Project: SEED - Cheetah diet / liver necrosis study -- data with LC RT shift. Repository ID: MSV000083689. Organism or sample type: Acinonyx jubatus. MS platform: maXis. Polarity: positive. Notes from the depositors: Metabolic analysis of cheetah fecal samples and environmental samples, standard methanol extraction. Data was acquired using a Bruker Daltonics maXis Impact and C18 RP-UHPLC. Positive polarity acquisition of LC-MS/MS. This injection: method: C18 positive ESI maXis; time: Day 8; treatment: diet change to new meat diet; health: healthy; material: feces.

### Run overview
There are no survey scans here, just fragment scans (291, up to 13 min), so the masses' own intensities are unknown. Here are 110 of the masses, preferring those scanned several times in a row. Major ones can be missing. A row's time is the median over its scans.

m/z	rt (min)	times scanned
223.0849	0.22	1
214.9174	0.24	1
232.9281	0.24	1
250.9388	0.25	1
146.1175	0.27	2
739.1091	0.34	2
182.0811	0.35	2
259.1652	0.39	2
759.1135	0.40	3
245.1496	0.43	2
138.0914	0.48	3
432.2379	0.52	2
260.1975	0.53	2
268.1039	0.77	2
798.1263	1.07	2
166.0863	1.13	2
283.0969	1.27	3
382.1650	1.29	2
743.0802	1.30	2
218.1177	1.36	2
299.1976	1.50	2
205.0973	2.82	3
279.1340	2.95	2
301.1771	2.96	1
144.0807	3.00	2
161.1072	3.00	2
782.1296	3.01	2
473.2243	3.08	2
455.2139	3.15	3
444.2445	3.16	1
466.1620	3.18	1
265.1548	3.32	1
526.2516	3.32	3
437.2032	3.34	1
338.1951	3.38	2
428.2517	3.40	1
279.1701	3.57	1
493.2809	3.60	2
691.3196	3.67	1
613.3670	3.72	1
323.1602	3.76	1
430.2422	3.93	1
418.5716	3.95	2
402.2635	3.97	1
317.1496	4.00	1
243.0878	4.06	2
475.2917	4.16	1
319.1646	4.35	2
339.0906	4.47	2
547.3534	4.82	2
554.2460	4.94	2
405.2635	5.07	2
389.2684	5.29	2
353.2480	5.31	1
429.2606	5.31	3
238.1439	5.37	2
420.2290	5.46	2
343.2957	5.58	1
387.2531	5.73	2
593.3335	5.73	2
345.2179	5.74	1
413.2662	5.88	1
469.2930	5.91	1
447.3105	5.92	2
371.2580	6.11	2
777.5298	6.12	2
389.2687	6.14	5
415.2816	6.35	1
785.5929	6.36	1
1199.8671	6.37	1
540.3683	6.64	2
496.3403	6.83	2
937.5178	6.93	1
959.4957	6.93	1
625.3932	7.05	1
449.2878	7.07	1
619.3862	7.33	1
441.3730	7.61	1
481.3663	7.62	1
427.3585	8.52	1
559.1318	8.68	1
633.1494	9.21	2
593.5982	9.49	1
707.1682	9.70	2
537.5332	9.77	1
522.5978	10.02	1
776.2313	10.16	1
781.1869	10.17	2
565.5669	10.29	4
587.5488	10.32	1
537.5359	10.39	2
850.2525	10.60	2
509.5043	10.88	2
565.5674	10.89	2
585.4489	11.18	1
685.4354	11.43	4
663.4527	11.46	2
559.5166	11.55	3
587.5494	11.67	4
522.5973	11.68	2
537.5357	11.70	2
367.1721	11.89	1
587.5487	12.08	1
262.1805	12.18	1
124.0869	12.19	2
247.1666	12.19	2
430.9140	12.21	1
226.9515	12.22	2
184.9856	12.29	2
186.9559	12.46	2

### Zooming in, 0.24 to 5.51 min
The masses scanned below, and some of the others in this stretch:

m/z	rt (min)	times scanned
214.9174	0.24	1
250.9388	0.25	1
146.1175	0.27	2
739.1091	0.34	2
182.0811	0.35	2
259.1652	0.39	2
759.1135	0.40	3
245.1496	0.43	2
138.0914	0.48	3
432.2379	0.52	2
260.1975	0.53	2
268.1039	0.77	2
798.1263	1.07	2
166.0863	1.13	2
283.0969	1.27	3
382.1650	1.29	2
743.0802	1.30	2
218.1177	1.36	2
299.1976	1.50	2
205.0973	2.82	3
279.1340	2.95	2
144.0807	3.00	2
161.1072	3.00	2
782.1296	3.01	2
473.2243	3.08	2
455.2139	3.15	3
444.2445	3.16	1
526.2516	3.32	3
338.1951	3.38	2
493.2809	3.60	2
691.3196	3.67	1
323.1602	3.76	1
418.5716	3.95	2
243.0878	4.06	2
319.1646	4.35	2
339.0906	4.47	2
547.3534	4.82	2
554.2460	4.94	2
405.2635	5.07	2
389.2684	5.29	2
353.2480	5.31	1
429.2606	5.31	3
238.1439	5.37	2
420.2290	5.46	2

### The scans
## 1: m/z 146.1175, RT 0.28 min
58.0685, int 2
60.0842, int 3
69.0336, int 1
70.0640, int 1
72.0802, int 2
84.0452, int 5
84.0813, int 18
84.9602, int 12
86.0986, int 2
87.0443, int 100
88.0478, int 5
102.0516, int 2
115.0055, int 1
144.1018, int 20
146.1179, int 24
Tentatively Acetylcholine, CC(=O)OCC[N+](C)(C)C (C7H16NO2, [M]+). (p = 0.57).
Peak assignments:
  84.0452 = C4H6NO+
  84.0813 = C5H10N+ (loss of C2H6O2)
  87.0443 = C4H7O2+ (loss of C3H9N)
  146.1179 = C7H16NO2+ (precursor)
Candidates for C7H16NO2 [M]+, with the chance of each:
  Acetylcholine, CC(=O)OCC[N+](C)(C)C 0.57
  Deoxycarnitine, C[N+](C)(C)CCCC(=O)O 0.09
  other 0.34

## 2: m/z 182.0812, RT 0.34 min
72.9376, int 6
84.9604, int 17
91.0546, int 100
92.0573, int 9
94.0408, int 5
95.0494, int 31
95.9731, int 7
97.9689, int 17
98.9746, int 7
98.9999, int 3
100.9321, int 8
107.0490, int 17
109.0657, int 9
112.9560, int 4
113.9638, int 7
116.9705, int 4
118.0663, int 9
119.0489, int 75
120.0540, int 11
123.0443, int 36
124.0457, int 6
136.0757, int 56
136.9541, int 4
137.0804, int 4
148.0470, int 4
[M+H]+ of C9H11NO3, probably Tyrosine, NC(Cc1ccc(O)cc1)C(=O)O. (p = 0.89). Likely class: Carboxylic acids and derivatives.
Peak assignments:
  91.0546 = C7H7+ benzyl/tropylium
  95.0494 = C6H7O+ (*c1ccc(O)cc1)
  107.0490 = C7H7O+ hydroxybenzyl
  109.0657 = C7H9O+ (*Cc1ccc(O)cc1)
  119.0489 = C8H7O+ (loss of CH5NO2)
  123.0443 = C7H7O2+ (loss of C2H5NO)
  136.0757 = C8H10NO+ tyrosine immonium
Candidates for C9H11NO3 [M+H]+, with the chance of each:
  Tyrosine, NC(Cc1ccc(O)cc1)C(=O)O 0.89
  other 0.11

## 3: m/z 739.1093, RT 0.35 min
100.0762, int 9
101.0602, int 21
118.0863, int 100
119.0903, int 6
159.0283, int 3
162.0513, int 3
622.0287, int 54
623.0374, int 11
By mass alone: 118.0863 C5H12NO2+, 101.0602 C5H9O2+, 100.0762 C5H10NO+. Ranked ion formulas (unconfirmed): C29H27N2O21+ 0.09.

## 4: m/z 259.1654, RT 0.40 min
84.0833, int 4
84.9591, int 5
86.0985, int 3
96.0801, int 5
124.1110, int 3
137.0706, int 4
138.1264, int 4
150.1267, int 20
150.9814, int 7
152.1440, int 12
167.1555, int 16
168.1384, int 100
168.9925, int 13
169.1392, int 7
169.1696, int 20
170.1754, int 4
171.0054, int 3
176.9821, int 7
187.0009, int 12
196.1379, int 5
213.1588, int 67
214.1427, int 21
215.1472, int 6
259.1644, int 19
Ion C12H23N2O4+, likely [M+H]+ of C12H22N2O4; structure open. A better scan would help confirm this. (p = 0.88).
Peak assignments:
  96.0801 = C6H10N+ (loss of C6H13NO4)
  137.0706 = C7H9N2O+
  150.1267 = C10H16N+ (loss of C2H7NO4)
  152.1440 = C10H18N+ (loss of C2H5NO4)
  168.1384 = C10H18NO+ (loss of C2H5NO3)
  169.1696 = C10H21N2+ (loss of C2H2O4)
  213.1588 = C11H21N2O2+ (loss of CH2O2)
  214.1427 = C11H20NO3+ (loss of CH3NO)
  259.1644 = C12H23N2O4+ (precursor)

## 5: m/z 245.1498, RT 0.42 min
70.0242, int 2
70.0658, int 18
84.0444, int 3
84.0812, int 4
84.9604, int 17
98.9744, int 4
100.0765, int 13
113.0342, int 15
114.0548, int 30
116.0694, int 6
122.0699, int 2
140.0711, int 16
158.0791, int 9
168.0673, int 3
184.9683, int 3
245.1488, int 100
Ion formula C11H21N2O4+; adduct and structure open. A better scan would help confirm this. (p = 0.97).
Peak assignments:
  70.0658 = C4H8N+ (loss of C7H13NO4)
  84.0444 = C4H6NO+ (loss of C7H15NO3)
  84.0812 = C5H10N+ (loss of C6H11NO4)
  100.0765 = C5H10NO+ (loss of C6H11NO3)
  113.0342 = C4H5N2O2+ (loss of C7H16O2)
  114.0548 = C5H8NO2+ (loss of C6H13NO2)
  140.0711 = C7H10NO2+ (loss of C4H11NO2)
  245.1488 = C11H21N2O4+ (precursor)

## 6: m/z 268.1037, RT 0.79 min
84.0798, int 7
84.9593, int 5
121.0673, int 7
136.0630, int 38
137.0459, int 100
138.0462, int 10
Tentatively Adenosine, Nc1ncnc2c1ncn2C1OC(CO)C(O)C1O (C10H13N5O4, [M+H]+). (p = 0.62). Likely class: Purine nucleosides.
Peak assignments:
  84.0798 = C5H10N+ (loss of C5H4N4O4)
  136.0630 = C7H8N2O+•
  137.0459 = C5H5N4O+ (loss of C5H9NO3)
Candidates for C10H13N5O4 [M+H]+, with the chance of each:
  Adenosine, Nc1ncnc2c1ncn2C1OC(CO)C(O)C1O 0.62
  2'-Deoxyguanosine, N=c1nc(O)c2ncn(C3CC(O)C(CO)O3)c2[nH]1 0.03
  other 0.35

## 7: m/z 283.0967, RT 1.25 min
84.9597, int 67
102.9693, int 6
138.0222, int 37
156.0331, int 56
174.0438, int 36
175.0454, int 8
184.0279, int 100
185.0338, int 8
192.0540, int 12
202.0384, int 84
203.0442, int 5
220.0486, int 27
Probably not a sample metabolite as such: calcium adduct ion, CaC11H19N2O4+. (p = 0.78)

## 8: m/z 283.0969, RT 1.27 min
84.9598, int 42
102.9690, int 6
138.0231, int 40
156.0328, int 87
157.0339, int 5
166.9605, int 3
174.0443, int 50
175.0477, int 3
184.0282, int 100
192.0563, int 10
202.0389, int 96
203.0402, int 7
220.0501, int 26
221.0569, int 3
Probably not a sample metabolite as such: calcium adduct ion, CaC11H19N2O4+. (p = 0.78)

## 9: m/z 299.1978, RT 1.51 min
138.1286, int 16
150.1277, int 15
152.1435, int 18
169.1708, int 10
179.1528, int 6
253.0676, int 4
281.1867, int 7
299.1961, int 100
Neutral losses: H2O to 281.1867. By mass alone: 152.1435 C10H18N+, 150.1277 C10H16N+.

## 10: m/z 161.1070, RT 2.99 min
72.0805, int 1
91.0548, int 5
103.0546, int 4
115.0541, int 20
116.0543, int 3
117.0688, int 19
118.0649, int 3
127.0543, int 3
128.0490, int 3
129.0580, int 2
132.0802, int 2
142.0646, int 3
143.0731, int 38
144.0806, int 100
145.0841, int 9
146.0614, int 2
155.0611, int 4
[M+H]+ of C10H12N2, probably Tryptamine, NCCc1c[nH]c2ccccc12. (p = 0.83). Likely class: Indoles and derivatives.
Peak assignments:
  91.0548 = C7H7+ (loss of C3H6N2)
  103.0546 = C8H7+ (loss of C2H6N2)
  115.0541 = C9H7+ (loss of CH6N2)
  143.0731 = C10H9N+•
  144.0806 = C10H10N+ (loss of NH3)
Candidates for C10H12N2 [M+H]+, with the chance of each:
  Tryptamine, NCCc1c[nH]c2ccccc12 0.83
  other 0.17

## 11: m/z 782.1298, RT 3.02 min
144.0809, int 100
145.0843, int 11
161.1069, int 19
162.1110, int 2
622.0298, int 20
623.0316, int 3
By mass alone: 161.1069 C10H13N2+, 144.0809 C10H10N+.

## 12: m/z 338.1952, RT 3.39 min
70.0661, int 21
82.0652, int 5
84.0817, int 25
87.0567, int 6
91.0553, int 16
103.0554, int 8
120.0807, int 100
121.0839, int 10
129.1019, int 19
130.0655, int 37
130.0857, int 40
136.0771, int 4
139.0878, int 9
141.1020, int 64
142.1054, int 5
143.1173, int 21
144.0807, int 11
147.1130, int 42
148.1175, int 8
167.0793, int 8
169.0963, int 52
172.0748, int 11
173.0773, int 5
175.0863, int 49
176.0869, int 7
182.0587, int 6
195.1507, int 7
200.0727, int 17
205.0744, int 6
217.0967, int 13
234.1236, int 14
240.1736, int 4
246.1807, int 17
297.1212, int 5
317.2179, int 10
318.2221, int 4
By mass alone: 147.1130 C6H15N2O2+, 144.0807 C10H10N+, 141.1020 C7H13N2O+, 130.0655 C9H8N+, 129.1019 C6H13N2O+, 120.0807 C8H10N+, 82.0652 C5H8N+. Commonly read as 130.0655 (indole methylene), 120.0807 (phenylalanine immonium), though other structures fit.

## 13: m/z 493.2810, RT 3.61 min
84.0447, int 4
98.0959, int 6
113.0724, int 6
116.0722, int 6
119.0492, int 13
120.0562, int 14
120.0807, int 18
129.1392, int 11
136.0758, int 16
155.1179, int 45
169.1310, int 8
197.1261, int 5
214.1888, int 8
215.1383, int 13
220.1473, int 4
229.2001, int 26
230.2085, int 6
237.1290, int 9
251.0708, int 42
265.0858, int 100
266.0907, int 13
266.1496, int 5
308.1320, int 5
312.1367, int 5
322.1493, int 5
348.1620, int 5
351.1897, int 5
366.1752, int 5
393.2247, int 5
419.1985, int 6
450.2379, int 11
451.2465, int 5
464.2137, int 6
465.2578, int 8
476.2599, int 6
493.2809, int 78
Ion C28H37N4O4+, likely [M+H]+ of C28H36N4O4; structure open. (p = 0.90).
Peak assignments:
  84.0447 = C4H6NO+
  98.0959 = C6H12N+
  119.0492 = C8H7O+
  120.0562 = C6H6N3+
  120.0807 = C8H10N+
  129.1392 = C7H17N2+
  136.0758 = C8H10NO+
  155.1179 = C8H15N2O+
  215.1383 = C10H19N2O3+
  251.0708 = C16H11O3+
  265.0858 = C17H13O3+
  266.1496 = C13H20N3O3+
  450.2379 = C26H32N3O4+ (loss of C2H5N)
  493.2809 = C28H37N4O4+ (precursor)
Candidates for C28H36N4O4 [M+H]+, with the chance of each:
  O=C1C2c3cc(ccc3OC2c2ccc(O)cc2)C2CC(O)=NCCCN1CCCCNCCCN2 0.27
  O=C1CC2NCCCNCCCCN(CCCN1)C(=O)C=Cc1ccc(O)c(c1)Oc1ccc2cc1 0.15
  O=C1CC2NCCCNCCCCN(CCCN1)C(=O)C1c3c(cccc32)OC1c1ccc(O)cc1 0.14
  other 0.44

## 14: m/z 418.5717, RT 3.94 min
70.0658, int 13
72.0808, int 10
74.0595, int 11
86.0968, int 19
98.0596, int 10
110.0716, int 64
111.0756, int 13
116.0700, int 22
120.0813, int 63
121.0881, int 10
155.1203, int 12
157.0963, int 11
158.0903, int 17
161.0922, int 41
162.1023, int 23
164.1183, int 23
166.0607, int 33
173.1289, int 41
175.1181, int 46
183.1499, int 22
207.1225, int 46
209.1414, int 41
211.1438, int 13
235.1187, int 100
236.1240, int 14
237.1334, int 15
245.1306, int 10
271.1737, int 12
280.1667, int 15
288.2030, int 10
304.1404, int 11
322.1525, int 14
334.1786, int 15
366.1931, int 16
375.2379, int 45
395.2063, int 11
By mass alone: 164.1183 C9H14N3+, 162.1023 C9H12N3+, 161.0922 C6H13N2O3+, 120.0813 C8H10N+, 116.0700 C5H10NO2+, 86.0968 C5H12N+, 74.0595 C3H8NO+, 72.0808 C4H10N+. Commonly read as 120.0813 (phenylalanine immonium), 86.0968 (leucine or isoleucine immonium), though other structures fit.

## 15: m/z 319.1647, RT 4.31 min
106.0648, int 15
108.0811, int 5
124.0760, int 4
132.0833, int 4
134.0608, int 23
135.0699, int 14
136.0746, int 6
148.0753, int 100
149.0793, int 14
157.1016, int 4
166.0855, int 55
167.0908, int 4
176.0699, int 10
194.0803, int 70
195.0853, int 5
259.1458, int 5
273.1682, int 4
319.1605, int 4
Ion C17H23N2O4+, likely [M+H]+ of C17H22N2O4; structure open. (p = 0.88).
Peak assignments:
  106.0648 = C7H8N+
  108.0811 = C7H10N+
  134.0608 = C8H8NO+ (loss of C9H15NO3)
  148.0753 = C9H10NO+ (loss of C8H13NO3)
  166.0855 = C9H12NO2+ (loss of C8H11NO2)
  176.0699 = C10H10NO2+ (loss of C7H13NO2)
  194.0803 = C10H12NO3+ (loss of C7H11NO)

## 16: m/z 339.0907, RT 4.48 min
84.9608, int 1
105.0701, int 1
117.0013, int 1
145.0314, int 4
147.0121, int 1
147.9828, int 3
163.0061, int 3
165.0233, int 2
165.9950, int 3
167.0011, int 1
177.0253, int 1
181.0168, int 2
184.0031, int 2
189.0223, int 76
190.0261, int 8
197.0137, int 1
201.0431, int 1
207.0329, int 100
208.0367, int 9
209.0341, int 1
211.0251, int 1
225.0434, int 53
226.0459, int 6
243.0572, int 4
Likely siloxane background ion. (p = 0.95)

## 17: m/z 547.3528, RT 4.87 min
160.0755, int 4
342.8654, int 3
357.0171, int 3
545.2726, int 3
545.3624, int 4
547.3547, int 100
Best ion formula, uncertain: C34H47N2O4+.

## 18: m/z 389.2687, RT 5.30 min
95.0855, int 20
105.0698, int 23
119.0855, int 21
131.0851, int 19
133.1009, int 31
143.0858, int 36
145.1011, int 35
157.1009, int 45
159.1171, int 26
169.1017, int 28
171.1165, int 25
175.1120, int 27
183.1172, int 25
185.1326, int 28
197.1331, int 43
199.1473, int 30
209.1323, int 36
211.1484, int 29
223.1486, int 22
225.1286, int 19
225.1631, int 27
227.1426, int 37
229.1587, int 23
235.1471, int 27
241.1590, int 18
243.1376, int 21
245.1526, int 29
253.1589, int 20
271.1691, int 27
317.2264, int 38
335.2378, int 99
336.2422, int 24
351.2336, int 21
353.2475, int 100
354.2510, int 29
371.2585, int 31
[M+H-H2O]+ of C24H38O5, probably 7-Ketodeoxycholic acid, CC(CCC(=O)O)C1CCC2C3C(=O)CC4CC(O)CCC4(C)C3CC(O)C12C. (p = 0.74). Likely class: Steroids and steroid derivatives.
Peak assignments:
  95.0855 = C7H11+
  105.0698 = C8H9+
  119.0855 = C9H11+
  131.0851 = C10H11+
  133.1009 = C10H13+
  143.0858 = C11H11+
  145.1011 = C11H13+
  157.1009 = C12H13+
  159.1171 = C12H15+
  169.1017 = C13H13+
  171.1165 = C13H15+
  175.1120 = C12H15O+
  183.1172 = C14H15+
  185.1326 = C14H17+
  197.1331 = C15H17+ (loss of C9H20O4)
  199.1473 = C15H19+ (loss of C9H18O4)
  209.1323 = C16H17+
  211.1484 = C16H19+ (loss of C8H18O4)
  225.1631 = C17H21+ (loss of C7H16O4)
  227.1426 = C16H19O+ (loss of C8H18O3)
  229.1587 = C16H21O+ (loss of C8H16O3)
  241.1590 = C17H21O+ (loss of C7H16O3)
  243.1376 = C16H19O2+ (loss of C8H18O2)
  245.1526 = C16H21O2+ (loss of C8H16O2)
  271.1691 = C18H23O2+ (loss of C6H14O2)
  317.2264 = C24H29+
  335.2378 = C24H31O+ (loss of 3 H2O)
  353.2475 = C24H33O2+ (loss of 2 H2O)
  371.2585 = C24H35O3+ (loss of H2O)
Candidates, with the chance of each:
  7-Ketodeoxycholic acid, CC(CCC(=O)O)C1CCC2C3C(=O)CC4CC(O)CCC4(C)C3CC(O)C12C as [M+H-H2O]+ 0.74
  9(11),(5beta)-Cholenic acid-3alpha-ol-12-one, CC(CCC(=O)O)C1CCC2C3CCC4CC(O)CCC4(C)C3=CC(=O)C12C as [M+H]+ 0.04
  other 0.22

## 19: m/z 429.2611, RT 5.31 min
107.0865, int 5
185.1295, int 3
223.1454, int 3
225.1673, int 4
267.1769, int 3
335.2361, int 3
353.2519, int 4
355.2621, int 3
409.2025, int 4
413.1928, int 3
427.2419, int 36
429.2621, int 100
Ion formula C24H38NaO5+; adduct and structure open. A better scan would help confirm this.

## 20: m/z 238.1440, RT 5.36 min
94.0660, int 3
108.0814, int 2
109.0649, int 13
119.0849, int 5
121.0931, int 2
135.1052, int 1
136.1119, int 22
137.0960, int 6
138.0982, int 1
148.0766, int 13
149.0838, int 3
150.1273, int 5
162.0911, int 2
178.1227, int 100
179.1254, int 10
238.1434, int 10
Ion C13H20NO3+, likely [M+H]+ of C13H19NO3; structure open. (p = 0.86).
Peak assignments:
  109.0649 = C7H9O+ (loss of C6H11NO2)
  119.0849 = C9H11+ (loss of C4H9NO3)
  136.1119 = C9H14N+ (loss of C4H6O3)
  137.0960 = C9H13O+ (loss of C4H7NO2)
  148.0766 = C9H10NO+ (loss of C4H10O2)
  150.1273 = C10H16N+ (loss of C3H4O3)
  178.1227 = C11H16NO+ (loss of C2H4O2)
  238.1434 = C13H20NO3+ (precursor)

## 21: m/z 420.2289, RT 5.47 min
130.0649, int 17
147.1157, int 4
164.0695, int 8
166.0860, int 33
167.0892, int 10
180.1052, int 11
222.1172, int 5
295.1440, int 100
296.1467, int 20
Best ion formula, uncertain: C25H30N3O3+. (p = 0.61).
Peak assignments:
  130.0649 = C9H8N+
  164.0695 = C9H10NO2+
  166.0860 = C9H12NO2+
  295.1440 = C18H19N2O2+ (loss of C7H11NO)

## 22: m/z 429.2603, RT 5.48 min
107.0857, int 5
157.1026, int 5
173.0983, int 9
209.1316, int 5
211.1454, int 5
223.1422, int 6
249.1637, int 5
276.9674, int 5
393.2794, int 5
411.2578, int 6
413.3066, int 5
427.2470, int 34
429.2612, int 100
Best ion formula, uncertain: C24H38NaO5+. A better scan would help confirm this.

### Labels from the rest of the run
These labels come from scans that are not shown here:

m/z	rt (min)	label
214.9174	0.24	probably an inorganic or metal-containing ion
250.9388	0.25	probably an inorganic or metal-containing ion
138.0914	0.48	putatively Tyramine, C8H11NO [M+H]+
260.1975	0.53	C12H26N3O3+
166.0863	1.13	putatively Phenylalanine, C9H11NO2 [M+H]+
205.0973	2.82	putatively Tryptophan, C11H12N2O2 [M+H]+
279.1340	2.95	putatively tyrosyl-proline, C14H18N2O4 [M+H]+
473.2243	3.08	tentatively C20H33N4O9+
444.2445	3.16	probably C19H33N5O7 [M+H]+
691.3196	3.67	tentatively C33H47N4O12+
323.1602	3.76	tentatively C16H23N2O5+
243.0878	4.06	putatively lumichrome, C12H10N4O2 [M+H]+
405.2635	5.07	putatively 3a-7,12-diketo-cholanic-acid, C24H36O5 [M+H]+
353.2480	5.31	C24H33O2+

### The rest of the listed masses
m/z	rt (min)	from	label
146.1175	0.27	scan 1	tentatively Acetylcholine, C7H16NO2 [M]+
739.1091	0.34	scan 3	unlabelled
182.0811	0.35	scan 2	likely Tyrosine, C9H11NO3 [M+H]+
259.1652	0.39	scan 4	probably C12H22N2O4 [M+H]+
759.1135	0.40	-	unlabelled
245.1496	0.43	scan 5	probably C11H21N2O4+
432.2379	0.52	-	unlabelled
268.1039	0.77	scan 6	tentatively Adenosine, C10H13N5O4 [M+H]+
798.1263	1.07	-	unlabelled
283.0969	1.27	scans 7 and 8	probably a calcium adduct ion
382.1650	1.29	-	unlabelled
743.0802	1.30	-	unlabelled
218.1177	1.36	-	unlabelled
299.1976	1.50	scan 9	unlabelled
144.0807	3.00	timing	probably [M+H-NH3]+ of the molecule that gives 161.1072 (likely Tryptamine)
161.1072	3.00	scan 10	likely Tryptamine, C10H12N2 [M+H]+
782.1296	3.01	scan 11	unlabelled
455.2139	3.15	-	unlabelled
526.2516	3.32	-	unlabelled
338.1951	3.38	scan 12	unlabelled
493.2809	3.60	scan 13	probably C28H36N4O4 [M+H]+
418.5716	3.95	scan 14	unlabelled
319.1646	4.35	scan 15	probably C17H22N2O4 [M+H]+
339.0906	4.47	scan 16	probably a siloxane background ion
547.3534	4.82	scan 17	tentatively C34H47N2O4+
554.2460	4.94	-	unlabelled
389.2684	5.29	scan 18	likely 7-Ketodeoxycholic acid, C24H38O5 [M+H-H2O]+
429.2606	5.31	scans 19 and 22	probably C24H38NaO5+
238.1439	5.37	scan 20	probably C13H19NO3 [M+H]+
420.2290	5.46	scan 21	tentatively C25H30N3O3+

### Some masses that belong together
- At 3.00 min, 2 masses probably come from one molecule, likely Tryptamine (C10H12N2): 161.1072 [M+H]+ and 144.0807 [M+H-NH3]+.